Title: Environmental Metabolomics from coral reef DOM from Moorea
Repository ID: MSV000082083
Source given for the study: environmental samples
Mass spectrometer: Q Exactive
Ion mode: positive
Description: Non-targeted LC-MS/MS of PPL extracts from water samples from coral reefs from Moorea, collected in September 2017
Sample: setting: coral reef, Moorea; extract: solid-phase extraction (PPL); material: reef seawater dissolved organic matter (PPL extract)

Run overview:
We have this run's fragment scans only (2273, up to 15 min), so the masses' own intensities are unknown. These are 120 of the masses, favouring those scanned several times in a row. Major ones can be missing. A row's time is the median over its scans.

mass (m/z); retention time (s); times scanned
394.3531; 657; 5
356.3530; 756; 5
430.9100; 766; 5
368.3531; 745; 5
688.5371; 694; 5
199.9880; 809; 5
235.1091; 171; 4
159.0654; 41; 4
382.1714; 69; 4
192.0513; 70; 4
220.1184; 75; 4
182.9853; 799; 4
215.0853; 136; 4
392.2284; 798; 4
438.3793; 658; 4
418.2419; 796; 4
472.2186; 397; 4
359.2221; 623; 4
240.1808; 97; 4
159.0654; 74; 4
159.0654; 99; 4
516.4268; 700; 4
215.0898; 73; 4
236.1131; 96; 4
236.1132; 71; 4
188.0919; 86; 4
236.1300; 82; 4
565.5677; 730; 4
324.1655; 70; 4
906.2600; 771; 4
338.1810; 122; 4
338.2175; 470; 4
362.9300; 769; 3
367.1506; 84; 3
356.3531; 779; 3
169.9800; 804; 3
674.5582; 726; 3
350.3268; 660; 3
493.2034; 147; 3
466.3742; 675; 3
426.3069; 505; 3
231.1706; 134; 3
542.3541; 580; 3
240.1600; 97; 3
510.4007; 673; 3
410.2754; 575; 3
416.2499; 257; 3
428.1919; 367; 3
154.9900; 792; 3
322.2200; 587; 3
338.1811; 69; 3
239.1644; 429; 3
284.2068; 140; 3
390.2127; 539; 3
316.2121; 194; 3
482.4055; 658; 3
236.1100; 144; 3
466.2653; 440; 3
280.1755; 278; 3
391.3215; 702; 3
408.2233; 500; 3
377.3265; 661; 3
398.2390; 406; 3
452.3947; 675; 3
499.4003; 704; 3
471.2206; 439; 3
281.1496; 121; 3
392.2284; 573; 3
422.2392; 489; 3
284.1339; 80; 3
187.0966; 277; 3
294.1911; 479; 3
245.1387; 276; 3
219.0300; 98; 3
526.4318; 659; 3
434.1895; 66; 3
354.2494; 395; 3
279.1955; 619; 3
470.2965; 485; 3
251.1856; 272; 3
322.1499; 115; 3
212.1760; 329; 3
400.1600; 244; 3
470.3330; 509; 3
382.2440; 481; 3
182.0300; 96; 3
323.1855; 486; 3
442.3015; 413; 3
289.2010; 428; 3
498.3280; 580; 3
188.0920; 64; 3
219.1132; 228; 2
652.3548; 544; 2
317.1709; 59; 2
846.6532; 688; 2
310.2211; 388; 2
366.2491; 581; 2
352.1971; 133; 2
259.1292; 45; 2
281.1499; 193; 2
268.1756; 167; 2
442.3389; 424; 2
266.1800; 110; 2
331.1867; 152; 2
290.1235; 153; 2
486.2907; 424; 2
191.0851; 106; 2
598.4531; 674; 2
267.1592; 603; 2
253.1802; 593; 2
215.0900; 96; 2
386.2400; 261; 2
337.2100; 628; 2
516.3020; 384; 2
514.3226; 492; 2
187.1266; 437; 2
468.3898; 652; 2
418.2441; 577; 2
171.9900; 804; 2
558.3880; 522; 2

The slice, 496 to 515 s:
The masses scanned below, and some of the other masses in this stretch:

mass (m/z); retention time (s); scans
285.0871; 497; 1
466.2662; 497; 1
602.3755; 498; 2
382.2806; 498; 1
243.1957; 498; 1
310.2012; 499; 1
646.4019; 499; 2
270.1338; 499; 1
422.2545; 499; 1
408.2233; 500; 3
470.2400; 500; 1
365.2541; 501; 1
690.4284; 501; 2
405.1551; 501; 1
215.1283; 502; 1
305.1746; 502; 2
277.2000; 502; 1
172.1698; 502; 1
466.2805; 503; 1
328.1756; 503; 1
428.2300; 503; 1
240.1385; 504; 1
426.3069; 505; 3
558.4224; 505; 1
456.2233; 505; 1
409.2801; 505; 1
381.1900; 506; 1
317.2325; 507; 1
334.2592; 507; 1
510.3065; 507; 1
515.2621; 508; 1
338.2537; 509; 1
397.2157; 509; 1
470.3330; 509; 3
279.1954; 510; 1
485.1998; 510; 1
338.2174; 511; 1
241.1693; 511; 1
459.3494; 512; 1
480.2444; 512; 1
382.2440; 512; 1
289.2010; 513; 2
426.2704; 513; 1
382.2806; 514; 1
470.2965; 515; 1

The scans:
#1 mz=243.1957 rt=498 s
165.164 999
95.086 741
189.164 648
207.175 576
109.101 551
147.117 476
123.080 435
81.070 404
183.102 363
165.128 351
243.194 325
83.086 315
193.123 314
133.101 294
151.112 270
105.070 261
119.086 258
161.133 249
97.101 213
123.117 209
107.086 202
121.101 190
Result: Likely formula C14H26O3 ([M+H]+, ion C14H27O3+).
Fragment ions:
- 243.194 precursor
- 207.175 C14H23O+
- 189.164 C14H21+
- 165.164 C12H21+
- 165.128 C11H17O+
- 161.133 C12H17+
- 147.117 C11H15+
- 133.101 C10H13+
- 123.117 C9H15+
- 123.080 C8H11O+
- 121.101 C9H13+
- 119.086 C9H11+
- 109.101 C8H13+
- 107.086 C8H11+
- 105.070 C8H9+
- 97.101 C7H13+
- 95.086 C7H11+
- 83.086 C6H11+
- 81.070 C6H9+

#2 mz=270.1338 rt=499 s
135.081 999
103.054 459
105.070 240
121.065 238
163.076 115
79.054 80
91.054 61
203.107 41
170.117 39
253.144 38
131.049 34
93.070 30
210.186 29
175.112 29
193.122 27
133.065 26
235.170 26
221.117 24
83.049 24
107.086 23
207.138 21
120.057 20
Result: Ion formula C13H20NO5+; adduct and structure open.
Fragment ions:
- 163.076 C10H11O2+
- 135.081 C9H11O+
- 121.065 C8H9O+
- 105.070 C8H9+
- 103.054 C8H7+
- 91.054 C7H7+
- 79.054 C6H7+

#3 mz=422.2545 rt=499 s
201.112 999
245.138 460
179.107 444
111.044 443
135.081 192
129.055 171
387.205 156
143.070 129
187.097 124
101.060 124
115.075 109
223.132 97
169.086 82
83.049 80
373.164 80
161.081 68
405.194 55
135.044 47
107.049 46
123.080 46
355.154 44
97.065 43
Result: Likely formula C23H32O6 ([M+NH4]+, ion C23H36NO6+).
Fragment ions:
- 245.138 C12H21O5+
- 223.132 C13H19O3+
- 201.112 C10H17O4+
- 187.097 C9H15O4+
- 179.107 C11H15O2+
- 169.086 C9H13O3+
- 161.081 C7H13O4+
- 143.070 C7H11O3+
- 135.081 C9H11O+
- 135.044 C8H7O2+
- 129.055 C6H9O3+
- 123.080 C8H11O+
- 115.075 C6H11O2+
- 111.044 C6H7O2+
- 107.049 C7H7O+
- 101.060 C5H9O2+
- 97.065 C6H9O+
- 83.049 C5H7O+
Chance of each structure for C23H32O6 [M+NH4]+:
- CC(C)(c1ccc(OCCOCCO)cc1)c1ccc(OCCOCCO)cc1: 0.27
- other: 0.73

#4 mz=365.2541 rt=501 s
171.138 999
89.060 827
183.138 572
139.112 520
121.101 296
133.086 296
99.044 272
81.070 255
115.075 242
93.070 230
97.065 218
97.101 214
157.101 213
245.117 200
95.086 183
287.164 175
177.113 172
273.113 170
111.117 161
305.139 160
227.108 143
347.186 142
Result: Ion formula probably C18H37O7+. This ion alone may not settle the call.
Fragment ions:
- 183.138 C11H19O2+
- 177.113 C8H17O4+
- 171.138 C10H19O2+
- 157.101 C12H13+
- 139.112 C9H15O+
- 133.086 C6H13O3+
- 121.101 C9H13+
- 115.075 C6H11O2+
- 111.117 C8H15+
- 99.044 C5H7O2+
- 97.101 C7H13+
- 97.065 C6H9O+
- 95.086 C7H11+
- 93.070 C7H9+
- 89.060 C4H9O2+
- 81.070 C6H9+

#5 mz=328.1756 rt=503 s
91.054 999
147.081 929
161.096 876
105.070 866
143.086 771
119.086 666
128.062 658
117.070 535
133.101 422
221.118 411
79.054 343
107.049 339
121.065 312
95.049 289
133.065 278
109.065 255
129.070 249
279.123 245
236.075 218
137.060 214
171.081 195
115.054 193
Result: Likely formula C16H22O6 ([M+NH4]+, ion C16H26NO6+).
Fragment ions:
- 279.123 C15H19O5+
- 221.118 C13H17O3+
- 171.081 C12H11O+
- 161.096 C11H13O+
- 147.081 C10H11O+
- 143.086 C11H11+
- 137.060 C8H9O2+
- 133.101 C10H13+
- 133.065 C9H9O+
- 129.070 C10H9+
- 128.062 C10H8+•
- 121.065 C8H9O+
- 119.086 C9H11+
- 117.070 C9H9+
- 115.054 C9H7+
- 109.065 C7H9O+
- 107.049 C7H7O+
- 105.070 C8H9+
- 95.049 C6H7O+
- 91.054 C7H7+
- 79.054 C6H7+

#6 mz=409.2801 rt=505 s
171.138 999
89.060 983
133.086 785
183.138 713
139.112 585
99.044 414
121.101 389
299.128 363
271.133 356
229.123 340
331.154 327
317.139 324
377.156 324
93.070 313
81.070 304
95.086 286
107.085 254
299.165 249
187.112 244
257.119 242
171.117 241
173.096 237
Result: Ion formula probably C20H41O8+.
Fragment ions:
- 187.112 C13H15O+
- 183.138 C11H19O2+
- 173.096 C12H13O+
- 171.138 C10H19O2+
- 171.117 C13H15+
- 139.112 C9H15O+
- 133.086 C6H13O3+
- 121.101 C9H13+
- 107.085 C8H11+
- 99.044 C5H7O2+
- 95.086 C7H11+
- 93.070 C7H9+
- 89.060 C4H9O2+
- 81.070 C6H9+

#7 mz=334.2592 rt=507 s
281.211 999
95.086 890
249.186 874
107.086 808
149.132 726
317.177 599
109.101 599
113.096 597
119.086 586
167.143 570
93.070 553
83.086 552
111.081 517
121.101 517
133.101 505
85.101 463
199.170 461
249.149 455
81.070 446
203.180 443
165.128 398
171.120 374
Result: Ion formula probably C17H36NO5+.
Fragment ions:
- 281.211 C17H29O3+
- 249.186 C16H25O2+
- 203.180 C15H23+
- 199.170 C12H23O2+
- 167.143 C11H19O+
- 165.128 C11H17O+
- 149.132 C11H17+
- 133.101 C10H13+
- 121.101 C9H13+
- 119.086 C9H11+
- 113.096 C7H13O+
- 111.081 C7H11O+
- 109.101 C8H13+
- 107.086 C8H11+
- 95.086 C7H11+
- 93.070 C7H9+
- 85.101 C6H13+
- 83.086 C6H11+
- 81.070 C6H9+

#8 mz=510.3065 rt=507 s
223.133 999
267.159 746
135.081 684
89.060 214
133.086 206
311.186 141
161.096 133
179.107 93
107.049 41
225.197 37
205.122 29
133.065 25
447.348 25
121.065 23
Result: Likely formula C27H40O8 ([M+NH4]+, ion C27H44NO8+).
Fragment ions:
- 311.186 C17H27O5+
- 267.159 C15H23O4+
- 223.133 C13H19O3+
- 179.107 C11H15O2+
- 161.096 C11H13O+
- 135.081 C9H11O+
- 107.049 C7H7O+
Chance of each structure for C27H40O8 [M+NH4]+:
- CC(C)(c1ccc(OCCOCCOCCO)cc1)c1ccc(OCCOCCOCCO)cc1: 0.25
- CC(C)(c1ccc(OCCOCCO)cc1)c1ccc(OCCOCCOCCOCCO)cc1 (in silico): 0.08
- CCC(c1ccc(OCCOCCOCCO)cc1)c1ccc(OCCOCCOCCO)cc1: 0.04
- other: 0.63

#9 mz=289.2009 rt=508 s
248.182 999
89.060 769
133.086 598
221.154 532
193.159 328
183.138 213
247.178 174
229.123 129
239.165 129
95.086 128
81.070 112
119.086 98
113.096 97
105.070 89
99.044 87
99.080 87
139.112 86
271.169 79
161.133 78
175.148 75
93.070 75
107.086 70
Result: Likely formula C15H28O5 ([M+H]+, ion C15H29O5+).
Fragment ions:
- 239.165 C14H23O3+
- 221.154 C14H21O2+
- 193.159 C13H21O+
- 183.138 C11H19O2+
- 175.148 C13H19+
- 161.133 C12H17+
- 139.112 C9H15O+
- 133.086 C6H13O3+
- 119.086 C9H11+
- 113.096 C7H13O+
- 107.086 C8H11+
- 105.070 C8H9+
- 99.080 C6H11O+
- 99.044 C5H7O2+
- 95.086 C7H11+
- 93.070 C7H9+
- 89.060 C4H9O2+
- 81.070 C6H9+

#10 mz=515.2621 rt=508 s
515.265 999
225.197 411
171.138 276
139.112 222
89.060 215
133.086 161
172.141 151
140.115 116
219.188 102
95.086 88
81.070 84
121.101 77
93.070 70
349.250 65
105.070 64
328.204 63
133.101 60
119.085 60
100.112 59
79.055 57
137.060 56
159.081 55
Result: Elutes with scan 8, and together they fit one molecule, C27H40O8, as [M+NH4]+ there and [M+Na]+ here. That would make the ion C27H40NaO8+.
Fragment ions:
- 515.265 precursor
- 349.250 C23H34NaO+
- 328.204 C21H28O3+•
- 171.138 C10H19O2+
- 159.081 C11H11O+
- 139.112 C9H15O+
- 137.060 C8H9O2+
- 133.101 C10H13+
- 121.101 C9H13+
- 119.085 C9H11+
- 105.070 C8H9+
- 95.086 C7H11+
- 93.070 C7H9+
- 81.070 C6H9+
- 79.055 C6H7+

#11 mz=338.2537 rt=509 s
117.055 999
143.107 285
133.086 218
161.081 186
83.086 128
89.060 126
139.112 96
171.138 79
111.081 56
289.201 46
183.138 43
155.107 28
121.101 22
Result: Likely formula C16H32O6 ([M+NH4]+, ion C16H36NO6+).
Fragment ions:
- 289.201 C15H29O5+
- 183.138 C11H19O2+
- 171.138 C10H19O2+
- 161.081 C7H13O4+
- 143.107 C8H15O2+
- 139.112 C9H15O+
- 133.086 C6H13O3+
- 117.055 C5H9O3+
- 111.081 C7H11O+
- 89.060 C4H9O2+
- 83.086 C6H11+

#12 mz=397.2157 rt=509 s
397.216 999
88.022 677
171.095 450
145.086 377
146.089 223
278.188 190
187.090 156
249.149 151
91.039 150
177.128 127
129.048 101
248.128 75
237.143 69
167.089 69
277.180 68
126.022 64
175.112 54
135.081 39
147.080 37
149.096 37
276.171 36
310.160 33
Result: Small ions: 149.096 C10H13O+, 145.086 C7H13O3+, 135.081 C9H11O+, 91.039 C3H7O3+. Candidate ion formulas, none certain: C20H33N2O4S+, score 0.40.

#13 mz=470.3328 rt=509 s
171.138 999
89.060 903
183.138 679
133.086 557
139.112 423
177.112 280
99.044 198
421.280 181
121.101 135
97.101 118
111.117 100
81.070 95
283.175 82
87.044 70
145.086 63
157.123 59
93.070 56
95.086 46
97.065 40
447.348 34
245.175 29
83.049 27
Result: Likely formula C22H44O9 ([M+NH4]+, ion C22H48NO9+).
Fragment ions:
- 421.280 C21H41O8+
- 283.175 C12H27O7+
- 183.138 C11H19O2+
- 177.112 C8H17O4+
- 171.138 C10H19O2+
- 157.123 C9H17O2+
- 145.086 C7H13O3+
- 139.112 C9H15O+
- 133.086 C6H13O3+
- 121.101 C9H13+
- 111.117 C8H15+
- 99.044 C5H7O2+
- 97.101 C7H13+
- 95.086 C7H11+
- 93.070 C7H9+
- 89.060 C4H9O2+
- 87.044 C4H7O2+
- 81.070 C6H9+

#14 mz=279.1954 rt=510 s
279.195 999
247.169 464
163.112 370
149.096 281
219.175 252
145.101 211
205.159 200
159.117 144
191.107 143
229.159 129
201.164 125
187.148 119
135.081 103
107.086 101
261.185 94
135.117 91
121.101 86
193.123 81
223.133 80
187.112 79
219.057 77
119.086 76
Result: Ion formula C17H27O3+; adduct and structure open.
Fragment ions:
- 279.195 precursor
- 261.185 C17H25O2+
- 247.169 C16H23O2+
- 229.159 C16H21O+
- 223.133 C13H19O3+
- 219.175 C15H23O+
- 205.159 C14H21O+
- 201.164 C15H21+
- 193.123 C12H17O2+
- 191.107 C12H15O2+
- 187.148 C14H19+
- 163.112 C11H15O+
- 159.117 C12H15+
- 149.096 C10H13O+
- 145.101 C11H13+
- 135.117 C10H15+
- 135.081 C9H11O+
- 121.101 C9H13+
- 119.086 C9H11+
- 107.086 C8H11+

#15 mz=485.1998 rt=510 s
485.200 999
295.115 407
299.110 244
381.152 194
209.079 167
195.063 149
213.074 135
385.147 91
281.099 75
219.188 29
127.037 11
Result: Likely formula C21H34O11 ([M+Na]+, ion C21H34NaO11+).
Fragment ions:
- 485.200 precursor
- 385.147 C16H26NaO9+
- 381.152 C17H26NaO8+
- 299.110 C12H20NaO7+
- 295.115 C13H20NaO6+
- 281.099 C12H18NaO6+
- 213.074 C8H14NaO5+
- 209.079 C9H14NaO4+
- 195.063 C8H12NaO4+
Chance of each structure for C21H34O11 [M+Na]+:
- COC(=O)CC(C)OC(=O)CC(C)OC(=O)CC(C)OC(=O)CC(C)OC(=O)CC(C)O (in silico): 0.23
- other: 0.77

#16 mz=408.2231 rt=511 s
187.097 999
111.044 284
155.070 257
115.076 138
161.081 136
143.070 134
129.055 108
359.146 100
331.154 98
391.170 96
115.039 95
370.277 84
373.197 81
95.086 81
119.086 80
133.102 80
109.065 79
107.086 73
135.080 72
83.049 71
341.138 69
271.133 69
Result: Likely formula C18H30O9 ([M+NH4]+, ion C18H34NO9+). Class: Carboxylic acids and derivatives.
Fragment ions:
- 187.097 C9H15O4+
- 161.081 C7H13O4+
- 155.070 C8H11O3+
- 143.070 C7H11O3+
- 135.080 C9H11O+
- 133.102 C10H13+
- 129.055 C6H9O3+
- 119.086 C9H11+
- 115.076 C6H11O2+
- 115.039 C5H7O3+
- 111.044 C6H7O2+
- 109.065 C7H9O+
- 107.086 C8H11+
- 95.086 C7H11+
- 83.049 C5H7O+

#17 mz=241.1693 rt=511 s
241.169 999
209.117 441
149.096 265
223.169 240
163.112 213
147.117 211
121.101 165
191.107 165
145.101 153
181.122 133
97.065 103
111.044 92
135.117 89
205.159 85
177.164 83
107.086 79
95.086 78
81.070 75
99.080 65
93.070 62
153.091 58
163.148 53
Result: Small ions: 163.148 C12H19+, 147.117 C11H15+, 145.101 C11H13+, 135.117 C10H15+, 121.101 C9H13+, 107.086 C8H11+, 95.086 C7H11+, 93.070 C7H9+, 81.070 C6H9+.

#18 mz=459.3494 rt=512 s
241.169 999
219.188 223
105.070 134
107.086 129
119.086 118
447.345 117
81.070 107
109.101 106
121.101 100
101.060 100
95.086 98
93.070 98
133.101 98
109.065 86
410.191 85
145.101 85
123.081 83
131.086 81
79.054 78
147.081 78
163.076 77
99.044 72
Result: Small ions: 145.101 C11H13+, 133.101 C10H13+, 131.086 C10H11+, 123.081 C8H11O+, 121.101 C9H13+, 119.086 C9H11+, 109.101 C8H13+, 109.065 C7H9O+, 107.086 C8H11+, 105.070 C8H9+, 101.060 C5H9O2+, 99.044 C5H7O2+, 95.086 C7H11+, 93.070 C7H9+, 81.070 C6H9+, 79.054 C6H7+.

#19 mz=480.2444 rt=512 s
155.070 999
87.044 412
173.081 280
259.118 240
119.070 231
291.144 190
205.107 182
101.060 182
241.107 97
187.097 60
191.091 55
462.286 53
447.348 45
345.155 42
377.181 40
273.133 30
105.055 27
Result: Appears at about the same time as scan 15, and the two masses fit one molecule, C21H34O11, as [M+Na]+ there and [M+NH4]+ here. That would make the ion C21H38NO11+.
Fragment ions:
- 377.181 C17H29O9+
- 345.155 C16H25O8+
- 291.144 C13H23O7+
- 259.118 C12H19O6+
- 241.107 C12H17O5+
- 205.107 C9H17O5+
- 191.091 C8H15O5+
- 187.097 C9H15O4+
- 173.081 C8H13O4+
- 155.070 C8H11O3+
- 119.070 C5H11O3+
- 101.060 C5H9O2+
- 87.044 C4H7O2+
Chance of each structure for C21H34O11 [M+NH4]+:
- COC(=O)CC(C)OC(=O)CC(C)OC(=O)CC(C)OC(=O)CC(C)OC(=O)CC(C)O (in silico): 0.18
- other: 0.82

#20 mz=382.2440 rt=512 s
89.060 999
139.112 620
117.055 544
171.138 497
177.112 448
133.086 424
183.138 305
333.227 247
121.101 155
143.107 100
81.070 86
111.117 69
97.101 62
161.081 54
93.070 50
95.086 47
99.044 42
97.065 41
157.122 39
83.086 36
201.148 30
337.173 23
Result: Likely formula C17H32O8 ([M+NH4]+, ion C17H36NO8+). A better scan would help confirm this.
Fragment ions:
- 183.138 C11H19O2+
- 177.112 C8H17O4+
- 171.138 C10H19O2+
- 161.081 C7H13O4+
- 143.107 C8H15O2+
- 139.112 C9H15O+
- 133.086 C6H13O3+
- 121.101 C9H13+
- 117.055 C5H9O3+
- 111.117 C8H15+
- 99.044 C5H7O2+
- 97.101 C7H13+
- 97.065 C6H9O+
- 95.086 C7H11+
- 93.070 C7H9+
- 89.060 C4H9O2+
- 81.070 C6H9+

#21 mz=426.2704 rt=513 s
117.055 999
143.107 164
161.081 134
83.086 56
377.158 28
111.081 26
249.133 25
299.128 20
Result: Likely formula C19H36O9 ([M+NH4]+, ion C19H40NO9+).
Fragment ions:
- 161.081 C7H13O4+
- 143.107 C8H15O2+
- 117.055 C5H9O3+
- 83.086 C6H11+
Chance of each structure for C19H36O9 [M+NH4]+:
- COC(=O)CCCCCCOCCOCCOCCOCCOCC(=O)OC (in silico): 0.11
- other: 0.89

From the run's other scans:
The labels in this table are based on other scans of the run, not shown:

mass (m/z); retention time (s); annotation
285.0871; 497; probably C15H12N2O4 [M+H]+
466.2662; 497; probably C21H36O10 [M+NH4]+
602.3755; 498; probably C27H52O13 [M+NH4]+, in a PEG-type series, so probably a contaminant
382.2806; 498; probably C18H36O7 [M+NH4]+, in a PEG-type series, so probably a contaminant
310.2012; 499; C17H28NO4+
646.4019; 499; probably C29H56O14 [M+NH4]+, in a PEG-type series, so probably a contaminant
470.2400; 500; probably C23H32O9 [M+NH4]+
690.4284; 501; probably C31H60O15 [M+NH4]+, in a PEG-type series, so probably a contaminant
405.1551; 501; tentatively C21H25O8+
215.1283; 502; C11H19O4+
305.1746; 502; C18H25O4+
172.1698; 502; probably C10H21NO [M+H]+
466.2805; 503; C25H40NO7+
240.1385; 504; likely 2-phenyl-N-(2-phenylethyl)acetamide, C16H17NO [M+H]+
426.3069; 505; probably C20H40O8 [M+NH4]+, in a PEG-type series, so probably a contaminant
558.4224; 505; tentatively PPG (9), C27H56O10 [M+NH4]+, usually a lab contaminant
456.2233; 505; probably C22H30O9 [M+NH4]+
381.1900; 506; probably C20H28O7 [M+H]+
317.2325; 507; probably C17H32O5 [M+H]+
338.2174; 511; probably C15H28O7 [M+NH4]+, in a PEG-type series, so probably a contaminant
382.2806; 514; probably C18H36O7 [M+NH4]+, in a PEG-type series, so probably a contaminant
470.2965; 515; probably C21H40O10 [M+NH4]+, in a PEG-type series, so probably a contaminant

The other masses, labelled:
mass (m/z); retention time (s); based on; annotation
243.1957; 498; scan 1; probably C14H26O3 [M+H]+
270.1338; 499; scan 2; C13H20NO5+
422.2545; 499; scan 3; probably C23H32O6 [M+NH4]+
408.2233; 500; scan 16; probably C18H30O9 [M+NH4]+
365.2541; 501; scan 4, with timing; probably [M+H]+ of the molecule that gives 382.2806 (C18H36O7), in a PEG-type series, so probably a contaminant
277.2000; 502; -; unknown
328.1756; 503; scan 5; probably C16H22O6 [M+NH4]+
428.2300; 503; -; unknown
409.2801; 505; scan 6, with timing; probably [M+H]+ of the molecule that gives 426.3069 (C20H40O8), in a PEG-type series, so probably a contaminant
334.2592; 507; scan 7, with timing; probably [M+NH4]+ of the molecule that gives 317.2325 (C17H32O5)
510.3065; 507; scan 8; probably C27H40O8 [M+NH4]+
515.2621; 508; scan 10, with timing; probably [M+Na]+ of the molecule that gives 510.3065 (C27H40O8)
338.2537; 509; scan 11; probably C16H32O6 [M+NH4]+, in a PEG-type series, so probably a contaminant
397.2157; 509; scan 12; unknown
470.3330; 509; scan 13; probably C22H44O9 [M+NH4]+, in a PEG-type series, so probably a contaminant
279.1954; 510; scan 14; C17H27O3+
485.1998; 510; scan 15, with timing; probably [M+Na]+ of the molecule that gives 480.2444 (C21H34O11)
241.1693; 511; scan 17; unknown
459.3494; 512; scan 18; unknown
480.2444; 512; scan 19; probably C21H34O11 [M+NH4]+
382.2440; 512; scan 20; probably C17H32O8 [M+NH4]+, in a PEG-type series, so probably a contaminant
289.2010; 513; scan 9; probably C15H28O5 [M+H]+
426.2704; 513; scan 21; probably C19H36O9 [M+NH4]+, in a PEG-type series, so probably a contaminant

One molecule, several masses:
- At 498 s, 2 masses probably come from one molecule, C18H36O7, in a PEG-type series, so probably a contaminant: 382.2806 [M+NH4]+ and 365.2541 [M+H]+.
- At 505 s, 2 masses probably come from one molecule, C20H40O8, in a PEG-type series, so probably a contaminant: 426.3069 [M+NH4]+ and 409.2801 [M+H]+.
- At 507 s, 2 masses probably come from one molecule, C17H32O5: 317.2325 [M+H]+ and 334.2592 [M+NH4]+.
- At 507 s, 2 masses probably come from one molecule, C27H40O8: 510.3065 [M+NH4]+ and 515.2621 [M+Na]+.
- At 512 s, 2 masses probably come from one molecule, C21H34O11: 480.2444 [M+NH4]+ and 485.1998 [M+Na]+.